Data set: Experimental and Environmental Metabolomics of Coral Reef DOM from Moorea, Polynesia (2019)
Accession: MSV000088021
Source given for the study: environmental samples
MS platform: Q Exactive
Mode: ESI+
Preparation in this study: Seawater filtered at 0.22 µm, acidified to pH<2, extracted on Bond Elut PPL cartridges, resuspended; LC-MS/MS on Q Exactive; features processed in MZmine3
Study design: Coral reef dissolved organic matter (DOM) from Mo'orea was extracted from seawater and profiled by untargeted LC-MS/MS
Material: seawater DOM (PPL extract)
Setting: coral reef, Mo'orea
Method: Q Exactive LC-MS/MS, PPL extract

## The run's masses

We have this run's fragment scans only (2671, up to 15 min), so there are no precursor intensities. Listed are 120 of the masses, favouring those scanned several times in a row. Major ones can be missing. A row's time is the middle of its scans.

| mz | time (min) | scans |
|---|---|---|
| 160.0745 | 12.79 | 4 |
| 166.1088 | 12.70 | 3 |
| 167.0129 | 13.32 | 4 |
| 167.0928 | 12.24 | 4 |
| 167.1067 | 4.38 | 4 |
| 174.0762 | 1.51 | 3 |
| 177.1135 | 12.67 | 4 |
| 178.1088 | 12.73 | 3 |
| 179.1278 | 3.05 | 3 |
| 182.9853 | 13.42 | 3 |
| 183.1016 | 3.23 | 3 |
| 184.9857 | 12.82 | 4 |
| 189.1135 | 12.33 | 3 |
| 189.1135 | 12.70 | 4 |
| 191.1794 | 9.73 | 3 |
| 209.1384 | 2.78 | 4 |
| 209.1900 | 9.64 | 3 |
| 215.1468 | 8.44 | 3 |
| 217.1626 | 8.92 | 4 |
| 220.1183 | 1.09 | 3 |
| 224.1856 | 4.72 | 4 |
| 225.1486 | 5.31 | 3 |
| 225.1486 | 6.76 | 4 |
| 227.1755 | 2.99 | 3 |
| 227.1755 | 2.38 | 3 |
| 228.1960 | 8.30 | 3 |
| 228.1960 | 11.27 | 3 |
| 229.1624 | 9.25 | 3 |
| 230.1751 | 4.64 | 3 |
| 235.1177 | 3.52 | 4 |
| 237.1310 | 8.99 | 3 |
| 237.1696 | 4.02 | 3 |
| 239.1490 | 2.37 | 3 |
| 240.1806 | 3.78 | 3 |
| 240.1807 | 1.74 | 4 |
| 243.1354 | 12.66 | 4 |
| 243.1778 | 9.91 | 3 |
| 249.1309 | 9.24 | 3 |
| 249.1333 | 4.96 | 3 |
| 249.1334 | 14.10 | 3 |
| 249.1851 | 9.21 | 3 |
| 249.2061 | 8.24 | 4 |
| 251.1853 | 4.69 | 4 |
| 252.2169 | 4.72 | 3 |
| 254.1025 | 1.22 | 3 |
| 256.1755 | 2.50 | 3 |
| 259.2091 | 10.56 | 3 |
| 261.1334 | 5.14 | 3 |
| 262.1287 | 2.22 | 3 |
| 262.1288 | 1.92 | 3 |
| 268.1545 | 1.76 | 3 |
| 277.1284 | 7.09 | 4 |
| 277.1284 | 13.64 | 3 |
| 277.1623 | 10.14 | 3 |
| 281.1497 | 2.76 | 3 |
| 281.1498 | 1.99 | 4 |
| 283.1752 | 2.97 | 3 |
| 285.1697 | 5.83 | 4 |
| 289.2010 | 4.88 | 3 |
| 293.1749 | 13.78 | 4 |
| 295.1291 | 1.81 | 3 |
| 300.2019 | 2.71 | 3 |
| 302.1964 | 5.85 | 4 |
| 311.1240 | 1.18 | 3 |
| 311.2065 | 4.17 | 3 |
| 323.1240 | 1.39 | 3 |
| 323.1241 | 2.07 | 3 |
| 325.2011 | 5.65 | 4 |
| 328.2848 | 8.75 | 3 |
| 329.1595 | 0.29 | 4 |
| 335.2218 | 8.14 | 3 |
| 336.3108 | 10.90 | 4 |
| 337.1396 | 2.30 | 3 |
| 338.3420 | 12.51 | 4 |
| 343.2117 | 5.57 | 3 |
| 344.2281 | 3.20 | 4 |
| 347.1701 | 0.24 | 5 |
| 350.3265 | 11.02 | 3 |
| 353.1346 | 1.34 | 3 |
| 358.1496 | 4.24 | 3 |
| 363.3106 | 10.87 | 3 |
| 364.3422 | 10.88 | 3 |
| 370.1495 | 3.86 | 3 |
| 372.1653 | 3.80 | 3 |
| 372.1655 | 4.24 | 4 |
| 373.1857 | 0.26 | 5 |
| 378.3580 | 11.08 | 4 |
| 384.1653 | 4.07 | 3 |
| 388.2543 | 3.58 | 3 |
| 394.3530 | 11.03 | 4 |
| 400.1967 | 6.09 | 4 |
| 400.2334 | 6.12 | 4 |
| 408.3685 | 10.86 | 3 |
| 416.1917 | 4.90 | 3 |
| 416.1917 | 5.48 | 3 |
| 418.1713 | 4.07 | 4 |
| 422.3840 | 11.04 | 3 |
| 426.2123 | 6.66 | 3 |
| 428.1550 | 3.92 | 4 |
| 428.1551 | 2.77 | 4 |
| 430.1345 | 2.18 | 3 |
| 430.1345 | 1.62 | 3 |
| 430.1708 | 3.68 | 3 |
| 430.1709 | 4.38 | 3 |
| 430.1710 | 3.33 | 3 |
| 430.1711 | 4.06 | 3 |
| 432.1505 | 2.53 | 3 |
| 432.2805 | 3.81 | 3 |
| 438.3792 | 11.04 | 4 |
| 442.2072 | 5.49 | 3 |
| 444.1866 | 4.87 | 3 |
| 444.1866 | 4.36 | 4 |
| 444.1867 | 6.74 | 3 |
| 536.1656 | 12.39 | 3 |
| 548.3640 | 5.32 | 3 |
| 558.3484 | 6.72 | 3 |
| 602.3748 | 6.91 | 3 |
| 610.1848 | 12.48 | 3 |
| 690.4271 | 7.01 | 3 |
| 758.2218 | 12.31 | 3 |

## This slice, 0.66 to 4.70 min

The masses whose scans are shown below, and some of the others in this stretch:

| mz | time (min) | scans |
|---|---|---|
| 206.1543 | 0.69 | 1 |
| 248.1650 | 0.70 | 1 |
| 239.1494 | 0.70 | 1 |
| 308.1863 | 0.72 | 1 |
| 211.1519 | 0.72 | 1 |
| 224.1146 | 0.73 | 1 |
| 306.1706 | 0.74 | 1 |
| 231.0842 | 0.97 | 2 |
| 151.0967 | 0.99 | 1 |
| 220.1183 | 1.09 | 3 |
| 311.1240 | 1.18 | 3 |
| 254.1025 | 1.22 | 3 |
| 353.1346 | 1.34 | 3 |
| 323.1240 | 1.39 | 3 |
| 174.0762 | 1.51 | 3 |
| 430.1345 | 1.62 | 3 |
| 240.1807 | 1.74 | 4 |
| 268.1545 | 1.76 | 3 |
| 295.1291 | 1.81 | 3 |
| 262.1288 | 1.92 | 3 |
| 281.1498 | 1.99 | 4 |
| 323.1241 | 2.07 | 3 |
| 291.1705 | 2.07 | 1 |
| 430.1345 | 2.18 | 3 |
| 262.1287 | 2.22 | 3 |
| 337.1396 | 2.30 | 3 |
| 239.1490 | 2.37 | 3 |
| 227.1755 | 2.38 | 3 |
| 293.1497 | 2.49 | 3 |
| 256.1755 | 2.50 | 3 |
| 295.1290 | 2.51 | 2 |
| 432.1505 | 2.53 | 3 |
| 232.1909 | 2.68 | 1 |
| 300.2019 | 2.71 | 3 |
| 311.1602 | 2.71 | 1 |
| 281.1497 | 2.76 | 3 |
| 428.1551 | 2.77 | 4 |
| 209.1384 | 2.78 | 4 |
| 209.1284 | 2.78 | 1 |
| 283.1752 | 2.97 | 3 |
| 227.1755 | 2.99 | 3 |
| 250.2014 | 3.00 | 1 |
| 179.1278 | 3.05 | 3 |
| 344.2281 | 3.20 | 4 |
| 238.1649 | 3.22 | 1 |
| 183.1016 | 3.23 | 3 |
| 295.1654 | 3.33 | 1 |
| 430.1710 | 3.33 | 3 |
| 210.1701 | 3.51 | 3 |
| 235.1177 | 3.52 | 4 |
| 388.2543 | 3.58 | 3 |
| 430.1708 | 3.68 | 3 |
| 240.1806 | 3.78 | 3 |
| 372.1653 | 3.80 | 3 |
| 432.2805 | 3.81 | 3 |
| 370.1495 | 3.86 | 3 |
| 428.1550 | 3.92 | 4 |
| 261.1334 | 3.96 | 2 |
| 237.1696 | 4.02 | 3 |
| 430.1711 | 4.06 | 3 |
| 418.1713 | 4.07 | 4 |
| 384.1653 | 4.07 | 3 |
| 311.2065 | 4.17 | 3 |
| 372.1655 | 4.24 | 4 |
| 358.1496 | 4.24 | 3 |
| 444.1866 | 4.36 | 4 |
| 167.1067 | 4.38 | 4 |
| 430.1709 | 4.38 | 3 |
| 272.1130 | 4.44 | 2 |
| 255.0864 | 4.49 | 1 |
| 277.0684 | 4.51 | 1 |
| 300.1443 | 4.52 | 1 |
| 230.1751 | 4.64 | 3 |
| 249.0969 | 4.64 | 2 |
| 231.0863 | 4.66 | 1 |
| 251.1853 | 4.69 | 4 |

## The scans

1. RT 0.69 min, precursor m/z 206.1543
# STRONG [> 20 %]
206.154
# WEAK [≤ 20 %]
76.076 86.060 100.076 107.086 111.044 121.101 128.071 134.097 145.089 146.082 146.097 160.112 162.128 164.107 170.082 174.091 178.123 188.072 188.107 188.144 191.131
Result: Best ion formula, uncertain: C13H20NO+.

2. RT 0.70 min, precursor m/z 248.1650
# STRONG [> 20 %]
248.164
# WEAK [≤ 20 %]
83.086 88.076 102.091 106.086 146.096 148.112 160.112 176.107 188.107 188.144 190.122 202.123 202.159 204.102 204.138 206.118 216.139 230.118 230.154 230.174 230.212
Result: Best ion formula, uncertain: C15H22NO2+.

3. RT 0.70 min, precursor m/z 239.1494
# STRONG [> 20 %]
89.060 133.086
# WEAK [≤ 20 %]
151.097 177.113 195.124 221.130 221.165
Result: Likely pentaethylene glycol, OCCOCCOCCOCCOCCO (C10H22O6, [M+H]+).
Ranked candidates for C10H22O6 [M+H]+: 0.90 pentaethylene glycol, OCCOCCOCCOCCOCCO | 0.10 not listed
Peaks: m/z 89.060 C4H9O2+ (*CCOCCO) | m/z 133.086 C6H13O3+ (*CCOCCOCCO)

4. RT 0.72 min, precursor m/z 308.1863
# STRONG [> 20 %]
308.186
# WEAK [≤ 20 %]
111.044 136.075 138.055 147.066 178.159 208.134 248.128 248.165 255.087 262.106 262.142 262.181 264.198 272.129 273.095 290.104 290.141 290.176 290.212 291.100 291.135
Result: Best ion formula, uncertain: C17H26NO4+. This scan alone may not settle the call.
Peaks: m/z 111.044 C6H7O2+ loss of C11H19NO2 | m/z 136.075 C8H10NO+ loss of C9H16O3 | m/z 138.055 C7H8NO2+ loss of C10H18O2 | m/z 147.066 C6H11O4+ loss of C11H15N | m/z 178.159 C12H20N+ loss of C5H6O4 | m/z 208.134 C12H18NO2+ loss of C5H8O2 | m/z 248.128 C14H18NO3+ loss of C3H8O | m/z 248.165 C15H22NO2+ loss of C2H4O2 | m/z 262.181 C16H24NO2+ loss of CH2O2 | m/z 290.176 C17H24NO3+ loss of H2O | m/z 308.186 C17H26NO4+ precursor

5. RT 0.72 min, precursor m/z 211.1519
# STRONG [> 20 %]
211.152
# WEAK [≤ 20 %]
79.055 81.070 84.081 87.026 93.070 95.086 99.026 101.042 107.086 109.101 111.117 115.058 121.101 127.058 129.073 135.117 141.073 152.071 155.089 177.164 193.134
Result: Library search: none. No confident formula. Neutral losses: H2S to 177.164, C4H8 to 155.089. By mass alone: 135.117 C10H15+, 121.101 C9H13+, 111.117 C8H15+, 109.101 C8H13+, 107.086 C8H11+, 95.086 C7H11+, 93.070 C7H9+, 84.081 C5H10N+, 81.070 C6H9+, 79.055 C6H7+. Possible markers: 84.081 (lysine or pipecolate immonium).

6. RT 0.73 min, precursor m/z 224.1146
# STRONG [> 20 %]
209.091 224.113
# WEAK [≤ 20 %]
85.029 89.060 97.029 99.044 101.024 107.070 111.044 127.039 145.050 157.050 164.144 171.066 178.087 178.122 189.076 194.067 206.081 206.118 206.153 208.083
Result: Best ion formula, uncertain: C9H14N5O2+.
Peaks: m/z 85.029 C4H5O2+ loss of C5H9N5 | m/z 97.029 C5H5O2+ loss of C4H9N5 | m/z 99.044 C5H7O2+ loss of C4H7N5 | m/z 111.044 C6H7O2+ loss of C3H7N5 | m/z 194.067 C7H8N5O2+ loss of C2H6 | m/z 206.081 C9H10N4O2+• | m/z 208.083 C8H10N5O2+ loss of CH4 | m/z 209.091 C8H11N5O2+• | m/z 224.113 C9H14N5O2+ precursor

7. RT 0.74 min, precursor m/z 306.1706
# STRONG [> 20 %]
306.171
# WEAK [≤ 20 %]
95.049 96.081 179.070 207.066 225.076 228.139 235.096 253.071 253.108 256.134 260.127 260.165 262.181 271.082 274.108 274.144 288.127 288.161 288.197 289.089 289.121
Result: The ion is C17H24NO4+.
Peaks: m/z 95.049 C6H7O+ | m/z 96.081 C6H10N+ | m/z 179.070 C10H11O3+ loss of C7H13NO | m/z 207.066 C11H11O4+ loss of C6H13N | m/z 228.139 C15H18NO+ loss of C2H6O3 | m/z 235.096 C13H15O4+ loss of C4H9N | m/z 256.134 C16H18NO2+ | m/z 260.165 C16H22NO2+ loss of CH2O2 | m/z 262.181 C16H24NO2+ loss of CO2 | m/z 274.144 C16H20NO3+ loss of CH4O | m/z 306.171 C17H24NO4+ precursor

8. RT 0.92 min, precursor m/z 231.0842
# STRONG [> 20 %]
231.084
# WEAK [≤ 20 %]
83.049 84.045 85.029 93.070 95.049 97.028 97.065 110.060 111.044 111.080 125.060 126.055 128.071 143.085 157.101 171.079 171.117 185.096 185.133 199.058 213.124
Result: Likely formula C8H16O6 ([M+Na]+, ion C8H16NaO6+).
Peaks: m/z 83.049 C5H7O+ | m/z 85.029 C4H5O2+ | m/z 93.070 C7H9+ | m/z 95.049 C6H7O+ | m/z 97.028 C5H5O2+ | m/z 97.065 C6H9O+ | m/z 111.044 C6H7O2+ | m/z 111.080 C7H11O+ | m/z 125.060 C7H9O2+ | m/z 199.058 C7H12NaO5+ loss of CH4O | m/z 231.084 C8H16NaO6+ precursor

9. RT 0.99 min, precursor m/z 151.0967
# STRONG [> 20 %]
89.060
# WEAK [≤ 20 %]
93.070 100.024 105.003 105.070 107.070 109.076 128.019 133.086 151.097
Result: The ion is C6H15O4+. Class: Organooxygen compounds. Possibly formed in the source.
Peaks: m/z 89.060 C4H9O2+ loss of C2H6O2 | m/z 151.097 C6H15O4+ precursor

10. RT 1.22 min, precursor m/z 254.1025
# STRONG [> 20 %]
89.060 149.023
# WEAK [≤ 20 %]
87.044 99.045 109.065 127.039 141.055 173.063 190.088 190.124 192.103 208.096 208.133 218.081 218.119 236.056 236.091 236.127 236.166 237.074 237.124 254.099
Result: The ion is C12H16NO5+.
Ranked candidates for C12H12O5 [M+NH4]+: 0.23 O=C1OCCOCCOC(=O)c2ccccc21 | 0.77 not listed
Peaks: m/z 87.044 C4H7O2+ loss of C8H9NO3 | m/z 89.060 C4H9O2+ loss of C8H7NO3 | m/z 127.039 C6H7O3+ loss of C6H9NO2 | m/z 141.055 C7H9O3+ loss of C5H7NO2 | m/z 149.023 C8H5O3+ loss of C4H11NO2 | m/z 218.081 C12H12NO3+ loss of 2 H2O | m/z 236.091 C12H14NO4+ loss of H2O

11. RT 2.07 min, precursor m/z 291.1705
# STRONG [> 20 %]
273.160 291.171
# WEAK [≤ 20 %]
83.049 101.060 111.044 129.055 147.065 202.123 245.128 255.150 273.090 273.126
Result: The ion is C16H23N2O3+.
Ranked candidates for C16H22N2O3 [M+H]+: 0.24 Procaterol, CCC(NC(C)C)C(O)c1ccc(O)c2nc(O)ccc12 | 0.76 not listed
Peaks: m/z 101.060 C5H9O2+ loss of C11H14N2O | m/z 111.044 C6H7O2+ loss of C10H16N2O | m/z 129.055 C6H9O3+ loss of C10H14N2 | m/z 273.160 C16H21N2O2+ loss of H2O | m/z 291.171 C16H23N2O3+ precursor

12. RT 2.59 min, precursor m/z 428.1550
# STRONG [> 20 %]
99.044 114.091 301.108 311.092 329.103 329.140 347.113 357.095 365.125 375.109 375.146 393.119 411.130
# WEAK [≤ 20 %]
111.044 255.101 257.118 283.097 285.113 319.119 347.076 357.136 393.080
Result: The ion is C19H26NO10+.
Peaks: m/z 99.044 C5H7O2+ | m/z 111.044 C6H7O2+ | m/z 255.101 C16H15O3+ | m/z 257.118 C16H17O3+ loss of C3H9NO7 | m/z 283.097 C17H15O4+ | m/z 285.113 C17H17O4+ | m/z 301.108 C17H17O5+ | m/z 311.092 C18H15O5+ | m/z 319.119 C17H19O6+ loss of C2H7NO4 | m/z 329.103 C18H17O6+ | m/z 347.076 C17H15O8+ | m/z 347.113 C18H19O7+ | m/z 375.109 C19H19O8+ loss of 2 H2O + NH3 | m/z 393.119 C19H21O9+ loss of H2O + NH3 | m/z 411.130 C19H23O10+ loss of NH3

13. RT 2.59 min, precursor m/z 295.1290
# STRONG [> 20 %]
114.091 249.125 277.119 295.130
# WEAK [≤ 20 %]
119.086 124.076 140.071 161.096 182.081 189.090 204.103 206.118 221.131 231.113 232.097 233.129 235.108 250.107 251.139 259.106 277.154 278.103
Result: The ion is C14H19N2O5+.
Peaks: m/z 114.091 C6H12NO+ loss of C8H7NO4 | m/z 119.086 C9H11+ loss of C5H8N2O5 | m/z 124.076 C7H10NO+ loss of C7H9NO4 | m/z 140.071 C7H10NO2+ loss of C7H9NO3 | m/z 161.096 C11H13O+ loss of C3H6N2O4 | m/z 182.081 C9H12NO3+ loss of C5H7NO2 | m/z 189.090 C12H13O2+ loss of C2H6N2O3 | m/z 204.103 C12H14NO2+ loss of C2H5NO3 | m/z 206.118 C12H16NO2+ loss of C2H3NO3 | m/z 231.113 C13H15N2O2+ loss of CH2O2 + H2O | m/z 232.097 C13H14NO3+ loss of CH5NO2 | m/z 233.129 C13H17N2O2+ loss of CH2O3 | m/z 235.108 C12H15N2O3+ loss of C2H4O2 | m/z 250.107 C13H16NO4+ loss of CH3NO | m/z 251.139 C13H19N2O3+ loss of CO2 | m/z 277.119 C14H17N2O4+ loss of H2O | m/z 278.103 C14H16NO5+ loss of NH3 | m/z 295.130 C14H19N2O5+ precursor

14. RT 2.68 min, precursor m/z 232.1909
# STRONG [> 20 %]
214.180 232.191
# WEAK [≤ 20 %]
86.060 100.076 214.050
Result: Likely formula C12H25NO3 ([M+H]+, ion C12H26NO3+).
Ranked candidates for C12H25NO3 [M+H]+: 0.07 CCCCCCCCNC(C(=O)O)C(C)O | 0.93 not listed
Peaks: m/z 86.060 C4H8NO+ loss of C8H18O2 | m/z 100.076 C5H10NO+ loss of C7H16O2 | m/z 214.180 C12H24NO2+ loss of H2O | m/z 232.191 C12H26NO3+ precursor

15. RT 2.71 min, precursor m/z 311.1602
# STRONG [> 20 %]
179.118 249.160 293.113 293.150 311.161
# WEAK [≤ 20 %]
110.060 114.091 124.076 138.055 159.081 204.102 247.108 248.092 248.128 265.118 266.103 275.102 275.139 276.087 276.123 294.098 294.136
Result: Best ion formula, uncertain: C15H23N2O5+.
Peaks: m/z 110.060 C6H8NO+ | m/z 114.091 C6H12NO+ loss of C9H11NO4 | m/z 124.076 C7H10NO+ loss of C8H13NO4 | m/z 138.055 C7H8NO2+ loss of C8H15NO3 | m/z 159.081 C11H11O+ loss of C4H12N2O4 | m/z 179.118 C10H15N2O+ loss of C5H8O4 | m/z 204.102 C12H14NO2+ loss of C3H9NO3 | m/z 247.108 C13H15N2O3+ | m/z 248.092 C13H14NO4+ | m/z 248.128 C14H18NO3+ loss of CH5NO2 | m/z 249.160 C14H21N2O2+ loss of CH2O3 | m/z 265.118 C13H17N2O4+ loss of C2H6O | m/z 266.103 C13H16NO5+ loss of C2H7N | m/z 275.139 C15H19N2O3+ loss of 2 H2O | m/z 276.123 C15H18NO4+ loss of H2O + NH3 | m/z 293.150 C15H21N2O4+ loss of H2O | m/z 311.161 C15H23N2O5+ precursor

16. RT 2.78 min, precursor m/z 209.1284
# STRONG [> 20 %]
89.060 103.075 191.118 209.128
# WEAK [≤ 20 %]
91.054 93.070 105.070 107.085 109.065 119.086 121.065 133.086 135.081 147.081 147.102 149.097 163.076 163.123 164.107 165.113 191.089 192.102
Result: The ion is C11H17N2O2+.
Peaks: m/z 103.075 C5H11O2+ loss of C6H6N2 | m/z 163.123 C10H15N2+ loss of CH2O2 | m/z 164.107 C10H14NO+ loss of CH3NO | m/z 191.118 C11H15N2O+ loss of H2O | m/z 192.102 C11H14NO2+ loss of NH3 | m/z 209.128 C11H17N2O2+ precursor

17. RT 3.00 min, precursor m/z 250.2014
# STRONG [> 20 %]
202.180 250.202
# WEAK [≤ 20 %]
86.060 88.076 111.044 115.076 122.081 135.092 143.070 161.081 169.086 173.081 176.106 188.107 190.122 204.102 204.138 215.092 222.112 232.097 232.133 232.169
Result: Likely formula C12H27NO4 ([M+H]+, ion C12H28NO4+).
Peaks: m/z 86.060 C4H8NO+ | m/z 88.076 C4H10NO+ loss of C8H18O3 | m/z 111.044 C6H7O2+ | m/z 115.076 C6H11O2+ | m/z 122.081 C4H12NO3+ loss of C8H16O | m/z 202.180 C11H24NO2+ loss of CH4O2 | m/z 250.202 C12H28NO4+ precursor

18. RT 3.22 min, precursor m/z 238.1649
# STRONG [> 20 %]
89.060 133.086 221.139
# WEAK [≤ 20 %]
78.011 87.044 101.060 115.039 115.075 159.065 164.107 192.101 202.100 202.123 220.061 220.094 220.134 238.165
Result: Likely 15-Crown-5, C1COCCOCCOCCOCCO1 (C10H20O5, [M+NH4]+).
Ranked candidates for C10H20O5 [M+NH4]+: 0.71 15-Crown-5, C1COCCOCCOCCOCCO1 | 0.29 not listed
Peaks: m/z 89.060 C4H9O2+ loss of C6H15NO3 | m/z 115.039 C5H7O3+ | m/z 115.075 C6H11O2+ | m/z 133.086 C6H13O3+ loss of C4H11NO2 | m/z 221.139 C10H21O5+ loss of NH3 | m/z 238.165 C10H24NO5+ precursor

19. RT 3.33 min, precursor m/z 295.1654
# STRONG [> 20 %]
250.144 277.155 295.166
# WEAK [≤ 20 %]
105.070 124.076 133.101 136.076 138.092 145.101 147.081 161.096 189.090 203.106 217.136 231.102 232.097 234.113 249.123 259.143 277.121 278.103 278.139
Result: The ion is C15H23N2O4+.
Peaks: m/z 105.070 C8H9+ loss of C7H14N2O4 | m/z 124.076 C7H10NO+ loss of C8H13NO3 | m/z 133.101 C10H13+ loss of C5H10N2O4 | m/z 136.076 C8H10NO+ loss of C7H13NO3 | m/z 138.092 C8H12NO+ loss of C7H11NO3 | m/z 145.101 C11H13+ loss of C4H10N2O4 | m/z 147.081 C10H11O+ loss of C5H12N2O3 | m/z 161.096 C11H13O+ loss of C4H10N2O3 | m/z 189.090 C12H13O2+ loss of C3H10N2O2 | m/z 231.102 C14H15O3+ | m/z 232.097 C13H14NO3+ | m/z 234.113 C13H16NO3+ loss of C2H7NO | m/z 249.123 C13H17N2O3+ loss of C2H6O | m/z 250.144 C14H20NO3+ loss of CH3NO | m/z 277.155 C15H21N2O3+ loss of H2O | m/z 278.139 C15H20NO4+ loss of NH3 | m/z 295.166 C15H23N2O4+ precursor

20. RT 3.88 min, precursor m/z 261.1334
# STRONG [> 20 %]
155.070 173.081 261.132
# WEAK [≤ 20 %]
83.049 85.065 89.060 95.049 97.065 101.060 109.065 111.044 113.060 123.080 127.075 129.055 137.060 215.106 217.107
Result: The ion is C12H21O6+.
Peaks: m/z 83.049 C5H7O+ loss of C7H14O5 | m/z 89.060 C4H9O2+ loss of C8H12O4 | m/z 111.044 C6H7O2+ loss of C6H14O4 | m/z 113.060 C6H9O2+ loss of C6H12O4 | m/z 127.075 C7H11O2+ loss of C5H10O4 | m/z 129.055 C6H9O3+ loss of C6H12O3 | m/z 155.070 C8H11O3+ loss of C4H10O3 | m/z 173.081 C8H13O4+ loss of C4H8O2 | m/z 217.107 C10H17O5+ loss of C2H4O | m/z 261.132 C12H21O6+ precursor

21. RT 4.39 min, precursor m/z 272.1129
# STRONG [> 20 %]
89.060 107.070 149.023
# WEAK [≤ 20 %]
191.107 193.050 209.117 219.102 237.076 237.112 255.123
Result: The ion is C12H18NO6+.
Peaks: m/z 89.060 C4H9O2+ loss of C8H9NO4 | m/z 107.070 C4H11O3+ loss of C8H7NO3 | m/z 149.023 C8H5O3+ | m/z 193.050 C10H9O4+ | m/z 237.076 C12H13O5+ loss of H2O + NH3

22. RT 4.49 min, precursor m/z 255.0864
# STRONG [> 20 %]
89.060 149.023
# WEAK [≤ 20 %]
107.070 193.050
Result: [M+H]+ of C12H14O6; best candidate, uncertain: 2-[2-(2-hydroxyethoxy)ethoxycarbonyl]benzoic acid, O=C(O)c1ccccc1C(=O)OCCOCCO.
Ranked candidates for C12H14O6 [M+H]+: 0.57 2-[2-(2-hydroxyethoxy)ethoxycarbonyl]benzoic acid, O=C(O)c1ccccc1C(=O)OCCOCCO | 0.05 bis(2-hydroxyethyl) benzene-1,2-dicarboxylate, O=C(OCCO)c1ccccc1C(=O)OCCO | 0.38 not listed
Peaks: m/z 89.060 C4H9O2+ loss of C8H6O4 | m/z 107.070 C4H11O3+ loss of C8H4O3 | m/z 149.023 C8H5O3+ loss of C4H10O3 | m/z 193.050 C10H9O4+ loss of C2H6O2

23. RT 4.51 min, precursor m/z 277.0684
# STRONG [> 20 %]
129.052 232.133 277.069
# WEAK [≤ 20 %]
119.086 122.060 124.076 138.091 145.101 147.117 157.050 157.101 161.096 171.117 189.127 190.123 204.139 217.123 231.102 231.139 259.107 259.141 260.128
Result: Elutes with scan 22, and the two masses fit one molecule, C12H14O6, as [M+H]+ there and [M+Na]+ here. The ion is then C12H14NaO6+.
Ranked candidates for C12H14O6 [M+Na]+: 0.24 2-[2-(2-hydroxyethoxy)ethoxycarbonyl]benzoic acid, O=C(O)c1ccccc1C(=O)OCCOCCO | 0.76 not listed
Peaks: m/z 119.086 C9H11+ loss of C3H3NaO6 | m/z 129.052 C4H10NaO3+ loss of C8H4O3 | m/z 157.050 C7H9O4+ loss of C5H5NaO2 | m/z 277.069 C12H14NaO6+ precursor

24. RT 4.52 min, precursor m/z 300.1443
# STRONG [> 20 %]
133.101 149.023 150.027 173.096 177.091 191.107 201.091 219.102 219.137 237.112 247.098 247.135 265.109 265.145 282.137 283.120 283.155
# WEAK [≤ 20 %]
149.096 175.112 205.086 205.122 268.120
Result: Likely formula C14H18O6 ([M+NH4]+, ion C14H22NO6+).
Peaks: m/z 133.101 C10H13+ loss of C4H9NO6 | m/z 149.023 C8H5O3+ | m/z 149.096 C10H13O+ loss of C4H9NO5 | m/z 173.096 C12H13O+ | m/z 175.112 C12H15O+ loss of C2H7NO5 | m/z 177.091 C11H13O2+ loss of C3H9NO4 | m/z 191.107 C12H15O2+ loss of C2H7NO4 | m/z 201.091 C13H13O2+ | m/z 205.086 C12H13O3+ | m/z 205.122 C13H17O2+ loss of CH5NO4 | m/z 219.102 C13H15O3+ | m/z 237.112 C13H17O4+ loss of CH5NO2

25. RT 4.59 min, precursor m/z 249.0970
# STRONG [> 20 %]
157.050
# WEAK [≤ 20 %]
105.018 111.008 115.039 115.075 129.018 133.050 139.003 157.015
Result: Likely formula C10H16O7 ([M+H]+, ion C10H17O7+). Class: Carboxylic acids and derivatives.
Ranked candidates for C10H16O7 [M+H]+: 0.19 5-ethoxy-3-ethoxycarbonyl-3-hydroxy-5-oxopentanoic acid, CCOC(=O)CC(O)(CC(=O)O)C(=O)OCC | 0.16 CCOC(=O)CC(O)(CC(=O)OCC)C(=O)O | 0.65 not listed
Peaks: m/z 105.018 C3H5O4+ loss of C7H12O3 | m/z 115.039 C5H7O3+ loss of C5H10O4 | m/z 115.075 C6H11O2+ loss of C4H6O5 | m/z 129.018 C5H5O4+ loss of C5H12O3 | m/z 133.050 C5H9O4+ loss of C5H8O3 | m/z 157.050 C7H9O4+ loss of C3H8O3

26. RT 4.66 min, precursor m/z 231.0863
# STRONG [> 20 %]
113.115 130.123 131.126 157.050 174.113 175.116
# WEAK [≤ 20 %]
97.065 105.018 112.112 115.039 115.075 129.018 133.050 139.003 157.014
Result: Best ion formula, uncertain: C10H15O6+. This ion alone may not settle the call. Some main peaks are unassigned, so the spectrum may be mixed.

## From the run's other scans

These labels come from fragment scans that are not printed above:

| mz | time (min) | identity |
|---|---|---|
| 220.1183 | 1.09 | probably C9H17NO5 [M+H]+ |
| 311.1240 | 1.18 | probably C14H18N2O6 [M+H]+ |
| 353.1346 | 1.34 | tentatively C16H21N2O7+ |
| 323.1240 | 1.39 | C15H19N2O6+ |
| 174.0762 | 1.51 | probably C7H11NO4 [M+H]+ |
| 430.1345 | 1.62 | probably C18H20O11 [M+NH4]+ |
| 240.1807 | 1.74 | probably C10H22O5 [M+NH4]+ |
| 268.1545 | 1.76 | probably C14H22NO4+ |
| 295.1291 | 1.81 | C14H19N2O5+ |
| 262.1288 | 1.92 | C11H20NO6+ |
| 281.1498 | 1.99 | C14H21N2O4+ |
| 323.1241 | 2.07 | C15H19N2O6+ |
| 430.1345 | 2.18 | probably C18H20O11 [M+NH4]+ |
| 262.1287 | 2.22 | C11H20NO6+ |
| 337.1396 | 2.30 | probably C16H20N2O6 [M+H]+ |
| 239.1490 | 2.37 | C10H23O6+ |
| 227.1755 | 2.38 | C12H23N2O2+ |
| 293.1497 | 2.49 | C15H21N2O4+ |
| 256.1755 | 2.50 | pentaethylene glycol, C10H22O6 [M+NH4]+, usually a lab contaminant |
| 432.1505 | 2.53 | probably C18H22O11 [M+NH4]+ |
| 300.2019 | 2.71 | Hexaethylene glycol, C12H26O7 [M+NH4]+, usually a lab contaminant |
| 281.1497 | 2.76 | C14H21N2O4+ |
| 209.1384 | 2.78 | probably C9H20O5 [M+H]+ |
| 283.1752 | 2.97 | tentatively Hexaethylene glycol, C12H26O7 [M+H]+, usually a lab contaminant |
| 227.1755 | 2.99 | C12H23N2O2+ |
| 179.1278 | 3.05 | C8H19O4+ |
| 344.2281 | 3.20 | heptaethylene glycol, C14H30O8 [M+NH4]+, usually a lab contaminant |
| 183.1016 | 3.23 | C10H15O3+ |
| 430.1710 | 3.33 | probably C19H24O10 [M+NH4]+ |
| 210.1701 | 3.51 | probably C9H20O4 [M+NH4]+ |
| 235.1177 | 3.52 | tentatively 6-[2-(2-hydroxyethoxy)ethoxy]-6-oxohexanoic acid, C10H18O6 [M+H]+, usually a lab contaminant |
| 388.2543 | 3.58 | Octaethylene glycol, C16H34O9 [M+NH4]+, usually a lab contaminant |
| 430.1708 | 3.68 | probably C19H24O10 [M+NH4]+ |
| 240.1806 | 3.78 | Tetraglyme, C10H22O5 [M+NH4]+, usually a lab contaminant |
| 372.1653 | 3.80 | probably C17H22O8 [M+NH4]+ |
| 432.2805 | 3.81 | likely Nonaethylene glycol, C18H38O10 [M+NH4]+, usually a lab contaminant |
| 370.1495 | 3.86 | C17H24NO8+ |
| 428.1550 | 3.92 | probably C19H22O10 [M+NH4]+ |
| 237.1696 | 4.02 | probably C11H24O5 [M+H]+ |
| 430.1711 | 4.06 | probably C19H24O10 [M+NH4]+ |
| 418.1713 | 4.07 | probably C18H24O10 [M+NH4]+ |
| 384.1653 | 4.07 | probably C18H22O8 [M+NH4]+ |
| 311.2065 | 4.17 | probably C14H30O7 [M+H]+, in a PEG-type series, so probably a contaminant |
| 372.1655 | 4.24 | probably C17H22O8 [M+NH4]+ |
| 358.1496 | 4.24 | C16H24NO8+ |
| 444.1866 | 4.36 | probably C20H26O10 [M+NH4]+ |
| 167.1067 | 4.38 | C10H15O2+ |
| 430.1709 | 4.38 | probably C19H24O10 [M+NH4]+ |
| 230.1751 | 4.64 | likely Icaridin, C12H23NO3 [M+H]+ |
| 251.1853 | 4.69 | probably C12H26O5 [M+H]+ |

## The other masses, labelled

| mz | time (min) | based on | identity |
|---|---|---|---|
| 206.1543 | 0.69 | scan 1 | tentatively C13H20NO+ |
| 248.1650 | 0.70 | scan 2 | tentatively C15H22NO2+ |
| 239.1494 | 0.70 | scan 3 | likely pentaethylene glycol, C10H22O6 [M+H]+, usually a lab contaminant |
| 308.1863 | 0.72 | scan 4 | tentatively C17H26NO4+ |
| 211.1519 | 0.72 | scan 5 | unknown |
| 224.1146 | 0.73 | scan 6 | tentatively C9H14N5O2+ |
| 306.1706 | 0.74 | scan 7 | C17H24NO4+ |
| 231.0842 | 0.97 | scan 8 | probably C8H16O6 [M+Na]+ |
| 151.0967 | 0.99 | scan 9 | C6H15O4+ |
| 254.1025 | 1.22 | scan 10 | C12H16NO5+ |
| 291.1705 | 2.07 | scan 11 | C16H23N2O3+ |
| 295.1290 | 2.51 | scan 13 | C14H19N2O5+ |
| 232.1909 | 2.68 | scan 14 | probably C12H25NO3 [M+H]+ |
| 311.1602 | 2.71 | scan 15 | tentatively C15H23N2O5+ |
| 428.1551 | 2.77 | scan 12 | C19H26NO10+ |
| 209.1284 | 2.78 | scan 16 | C11H17N2O2+ |
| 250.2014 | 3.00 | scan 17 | probably C12H27NO4 [M+H]+ |
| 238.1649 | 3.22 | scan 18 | likely 15-Crown-5, C10H20O5 [M+NH4]+, usually a lab contaminant |
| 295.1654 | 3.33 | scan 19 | C15H23N2O4+ |
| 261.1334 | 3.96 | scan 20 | C12H21O6+ |
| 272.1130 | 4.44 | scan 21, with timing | probably [M+NH4]+ of the molecule that gives 255.0864 (C12H14O6), usually a lab contaminant |
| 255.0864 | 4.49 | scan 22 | tentatively 2-[2-(2-hydroxyethoxy)ethoxycarbonyl]benzoic acid, C12H14O6 [M+H]+, usually a lab contaminant |
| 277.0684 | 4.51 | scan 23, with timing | probably [M+Na]+ of the molecule that gives 255.0864 (C12H14O6), usually a lab contaminant |
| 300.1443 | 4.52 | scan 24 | probably C14H18O6 [M+NH4]+ |
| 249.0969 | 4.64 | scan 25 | probably C10H16O7 [M+H]+ |
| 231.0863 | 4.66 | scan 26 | tentatively C10H15O6+ (the spectrum may be mixed) |

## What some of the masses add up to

- At 4.49 min, 3 masses probably come from one molecule, tentatively 2-[2-(2-hydroxyethoxy)ethoxycarbonyl]benzoic acid (C12H14O6), usually a lab contaminant: 255.0864 [M+H]+, 277.0684 [M+Na]+ and 272.1130 [M+NH4]+.